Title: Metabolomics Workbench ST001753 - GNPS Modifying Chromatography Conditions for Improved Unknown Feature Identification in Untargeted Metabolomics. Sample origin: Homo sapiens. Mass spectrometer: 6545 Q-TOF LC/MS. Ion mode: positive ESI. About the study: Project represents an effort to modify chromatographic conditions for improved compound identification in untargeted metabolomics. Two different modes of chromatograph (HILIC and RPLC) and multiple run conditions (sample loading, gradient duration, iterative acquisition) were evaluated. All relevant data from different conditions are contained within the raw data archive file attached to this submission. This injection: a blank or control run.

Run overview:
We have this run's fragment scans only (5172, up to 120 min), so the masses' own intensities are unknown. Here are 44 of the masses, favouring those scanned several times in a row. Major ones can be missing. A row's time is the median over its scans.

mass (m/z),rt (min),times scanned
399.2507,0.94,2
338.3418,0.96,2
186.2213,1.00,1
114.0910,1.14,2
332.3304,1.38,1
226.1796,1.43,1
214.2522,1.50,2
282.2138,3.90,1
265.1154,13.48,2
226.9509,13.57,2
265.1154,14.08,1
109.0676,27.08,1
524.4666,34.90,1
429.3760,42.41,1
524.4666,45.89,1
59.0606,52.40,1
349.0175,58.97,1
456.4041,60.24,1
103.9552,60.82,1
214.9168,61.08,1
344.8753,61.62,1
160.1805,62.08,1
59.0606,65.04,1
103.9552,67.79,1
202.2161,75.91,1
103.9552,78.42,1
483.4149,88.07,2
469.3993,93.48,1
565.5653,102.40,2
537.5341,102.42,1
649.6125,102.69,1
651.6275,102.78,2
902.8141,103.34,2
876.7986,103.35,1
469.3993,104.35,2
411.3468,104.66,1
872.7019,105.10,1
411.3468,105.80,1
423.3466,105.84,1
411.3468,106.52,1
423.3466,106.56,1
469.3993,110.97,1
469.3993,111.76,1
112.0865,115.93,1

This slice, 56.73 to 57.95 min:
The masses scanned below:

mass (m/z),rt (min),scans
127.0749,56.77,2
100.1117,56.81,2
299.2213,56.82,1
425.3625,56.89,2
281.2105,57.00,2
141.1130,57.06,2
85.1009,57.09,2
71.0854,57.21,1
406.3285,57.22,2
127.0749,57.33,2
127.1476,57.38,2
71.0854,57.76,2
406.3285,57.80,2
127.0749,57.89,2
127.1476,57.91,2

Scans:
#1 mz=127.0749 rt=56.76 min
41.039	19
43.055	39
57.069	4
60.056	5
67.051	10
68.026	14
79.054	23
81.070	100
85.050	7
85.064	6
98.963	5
Composition C7H11O2+; not identified further.
Annotated peaks:
85.064: C5H9O+ (C2H2O lost)
81.070: C6H9+ (CH2O2 lost)
79.054: C6H7+ (CH4O2 lost)
57.069: C4H9+ (C3H2O2 lost)
43.055: C3H7+ (C4H4O2 lost)
41.039: C3H5+ (C4H6O2 lost)

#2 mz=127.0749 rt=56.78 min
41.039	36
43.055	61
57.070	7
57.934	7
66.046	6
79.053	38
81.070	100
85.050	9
Ion C7H11O2+, likely [M+H]+ of C7H10O2; structure open.
Annotated peaks:
81.070: C6H9+ (CH2O2 lost)
57.070: C4H9+ (C3H2O2 lost)
43.055: C3H7+ (C4H4O2 lost)
41.039: C3H5+ (C4H6O2 lost)

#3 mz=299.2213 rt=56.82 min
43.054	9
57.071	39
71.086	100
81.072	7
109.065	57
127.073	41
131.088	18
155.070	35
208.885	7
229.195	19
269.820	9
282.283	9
Ion C17H31O4+, likely [M+H]+ of C17H30O4; structure open.
Annotated peaks:
155.070: C8H11O3+
109.065: C7H9O+
71.086: C5H11+
57.071: C4H9+
43.054: C3H7+
Possible structures for C17H30O4 [M+H]+ (probability):
2-(7-methyloctoxycarbonyl)cyclohexane-1-carboxylic acid, CC(C)CCCCCCOC(=O)C1CCCCC1C(=O)O (in silico): 7%
Mono-isononyl-cyclohexane-1,2-dicarboxylate, CCCCC(C)CCCOC(=O)C1CCCCC1C(=O)O: 5%
none of these: 88%

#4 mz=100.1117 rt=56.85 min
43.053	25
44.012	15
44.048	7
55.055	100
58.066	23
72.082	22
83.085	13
Ion C6H14N+, likely [M+H]+ of C6H13N; structure open.
Annotated peaks:
83.085: C6H11+ (NH3 lost)
72.082: C4H10N+ (C2H4 lost)
58.066: C3H8N+ (C3H6 lost)
55.055: C4H7+ (C2H7N lost)
44.048: C2H6N+ (C4H8 lost)
43.053: C3H7+ (C3H7N lost)
Possible structures for C6H13N [M+H]+ (probability):
Cyclohexylamine, NC1CCCCC1: 15%
CC1CCCCN1: 7%
none of these: 78%

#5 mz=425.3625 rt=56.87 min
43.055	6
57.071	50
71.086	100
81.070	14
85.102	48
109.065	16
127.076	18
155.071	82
C26H48O4, seen as [M+H]+. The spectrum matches DINCH, C(CCCOC(=O)C1CCCCC1C(=O)OCCCCCCC(C)C)CCC(C)C (MSI level 2).
Annotated peaks:
155.071: C8H11O3+
127.076: C7H11O2+
109.065: C7H9O+
85.102: C6H13+
81.070: C6H9+
71.086: C5H11+
57.071: C4H9+

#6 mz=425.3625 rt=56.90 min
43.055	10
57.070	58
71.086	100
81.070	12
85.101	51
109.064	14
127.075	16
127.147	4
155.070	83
DINCH, C26H48O4, [M+H]+, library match (level 2). SMILES CC(C)CCCCCCOC(=O)C1CCCCC1C(=O)OCCCCCCC(C)C.
Annotated peaks:
155.070: C8H11O3+
127.147: C9H19+
127.075: C7H11O2+
109.064: C7H9O+
85.101: C6H13+
81.070: C6H9+
71.086: C5H11+
57.070: C4H9+

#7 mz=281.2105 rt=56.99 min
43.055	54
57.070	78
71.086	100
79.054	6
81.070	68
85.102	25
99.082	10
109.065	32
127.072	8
Composition C17H29O3+; not identified further.
Annotated peaks:
109.065: C7H9O+
85.102: C6H13+
81.070: C6H9+
79.054: C6H7+
71.086: C5H11+
57.070: C4H9+
43.055: C3H7+

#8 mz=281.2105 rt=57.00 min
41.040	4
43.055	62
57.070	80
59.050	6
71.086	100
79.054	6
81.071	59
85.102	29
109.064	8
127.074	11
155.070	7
Composition C17H29O3+; not identified further.
Annotated peaks:
155.070: C8H11O3+
109.064: C7H9O+
85.102: C6H13+
81.071: C6H9+
79.054: C6H7+
71.086: C5H11+
59.050: C3H7O+
57.070: C4H9+
43.055: C3H7+

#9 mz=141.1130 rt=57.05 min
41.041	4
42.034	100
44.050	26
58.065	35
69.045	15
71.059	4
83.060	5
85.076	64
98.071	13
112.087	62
Putatively Methenamine (C6H12N4, [M+H]+): C1N2CN3CN1CN(C2)C3. Compound class: Triazinanes.
Annotated peaks:
112.087: C5H10N3+ (CH3N lost)
98.071: C4H8N3+ (C2H5N lost)
85.076: C4H9N2+ (C2H4N2 lost)
83.060: C4H7N2+ (C2H6N2 lost)
69.045: C3H5N2+ (C3H8N2 lost)
58.065: C3H8N+ (C3H5N3 lost)
44.050: C2H6N+ (C4H7N3 lost)
42.034: C2H4N+ (C4H9N3 lost)

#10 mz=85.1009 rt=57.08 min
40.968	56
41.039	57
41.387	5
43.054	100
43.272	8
Composition C6H13+; not identified further.
Annotated peaks:
43.054: C3H7+ (C3H6 lost)
41.039: C3H5+ (C3H8 lost)

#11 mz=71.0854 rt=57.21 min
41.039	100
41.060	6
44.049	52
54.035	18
Composition C5H11+; not identified further.
Annotated peaks:
41.039: C3H5+ (C2H6 lost)

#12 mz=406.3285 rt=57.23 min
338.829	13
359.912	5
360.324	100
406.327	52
Neutral losses: CH2O2 to 360.324. Ranked ion formulas (unconfirmed): C20H44N3O5+ 0.13. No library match.

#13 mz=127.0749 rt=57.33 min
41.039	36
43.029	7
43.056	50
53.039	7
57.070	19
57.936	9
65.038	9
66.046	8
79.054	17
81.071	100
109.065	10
Ion C7H11O2+, likely [M+H]+ of C7H10O2; structure open.
Annotated peaks:
109.065: C7H9O+ (H2O lost)
81.071: C6H9+ (CH2O2 lost)
79.054: C6H7+ (CH4O2 lost)
65.038: C5H5+ (C2H6O2 lost)
57.070: C4H9+ (C3H2O2 lost)
53.039: C4H5+ (C3H6O2 lost)
41.039: C3H5+ (C4H6O2 lost)

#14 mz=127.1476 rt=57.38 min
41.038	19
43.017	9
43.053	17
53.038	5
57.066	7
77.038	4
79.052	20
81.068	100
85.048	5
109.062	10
Composition C9H19+; not identified further. Some main peaks are unassigned, so the spectrum may be mixed.

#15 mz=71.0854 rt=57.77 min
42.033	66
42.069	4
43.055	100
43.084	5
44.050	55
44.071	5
Composition C5H11+; not identified further.

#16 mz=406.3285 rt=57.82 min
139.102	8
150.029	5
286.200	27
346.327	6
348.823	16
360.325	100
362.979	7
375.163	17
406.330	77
Neutral losses: CH2O2 to 360.325. Ranked ion formulas (unconfirmed): C25H44NO3+ 0.15. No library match.

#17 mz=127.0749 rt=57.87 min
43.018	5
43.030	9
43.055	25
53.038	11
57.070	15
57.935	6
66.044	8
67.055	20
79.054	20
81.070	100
Ion C7H11O2+, likely [M+H]+ of C7H10O2; structure open.
Annotated peaks:
81.070: C6H9+ (CH2O2 lost)
79.054: C6H7+ (CH4O2 lost)
67.055: C5H7+ (C2H4O2 lost)
57.070: C4H9+ (C3H2O2 lost)
53.038: C4H5+ (C3H6O2 lost)
43.055: C3H7+ (C4H4O2 lost)
43.018: C2H3O+ (C5H8O lost)

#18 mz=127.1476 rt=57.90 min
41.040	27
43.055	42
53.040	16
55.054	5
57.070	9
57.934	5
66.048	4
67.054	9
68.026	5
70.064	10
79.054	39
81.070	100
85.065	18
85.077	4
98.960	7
Composition C9H19+; not identified further. Some main peaks are unassigned, so the spectrum may be mixed.

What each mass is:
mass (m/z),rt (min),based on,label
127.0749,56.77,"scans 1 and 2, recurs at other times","probably C7H10O2 [M+H]+ (perhaps background, or a peak's tail)"
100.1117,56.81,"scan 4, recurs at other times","probably C6H13N [M+H]+ (perhaps background, or a peak's tail)"
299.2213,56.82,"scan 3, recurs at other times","probably C17H30O4 [M+H]+ (perhaps background, or a peak's tail)"
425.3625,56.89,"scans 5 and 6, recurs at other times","putatively DINCH, C26H48O4 [M+H]+, usually a lab contaminant (perhaps background, or a peak's tail)"
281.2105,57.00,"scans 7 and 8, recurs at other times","C17H29O3+ (perhaps background, or a peak's tail)"
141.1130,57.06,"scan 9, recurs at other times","putatively Methenamine, C6H12N4 [M+H]+, usually a lab contaminant (perhaps background, or a peak's tail)"
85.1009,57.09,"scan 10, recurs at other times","C6H13+ (perhaps background, or a peak's tail)"
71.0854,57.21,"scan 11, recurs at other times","C5H11+ (perhaps background, or a peak's tail)"
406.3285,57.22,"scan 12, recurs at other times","not assigned (perhaps background, or a peak's tail)"
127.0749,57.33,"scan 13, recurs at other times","probably C7H10O2 [M+H]+ (perhaps background, or a peak's tail)"
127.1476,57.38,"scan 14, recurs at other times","probably C9H19+ (the spectrum may be mixed) (perhaps background, or a peak's tail)"
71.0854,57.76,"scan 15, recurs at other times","probably C5H11+ (perhaps background, or a peak's tail)"
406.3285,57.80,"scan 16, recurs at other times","not assigned (perhaps background, or a peak's tail)"
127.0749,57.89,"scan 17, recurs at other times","probably C7H10O2 [M+H]+ (perhaps background, or a peak's tail)"
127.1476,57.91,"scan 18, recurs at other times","probably C9H19+ (the spectrum may be mixed) (perhaps background, or a peak's tail)"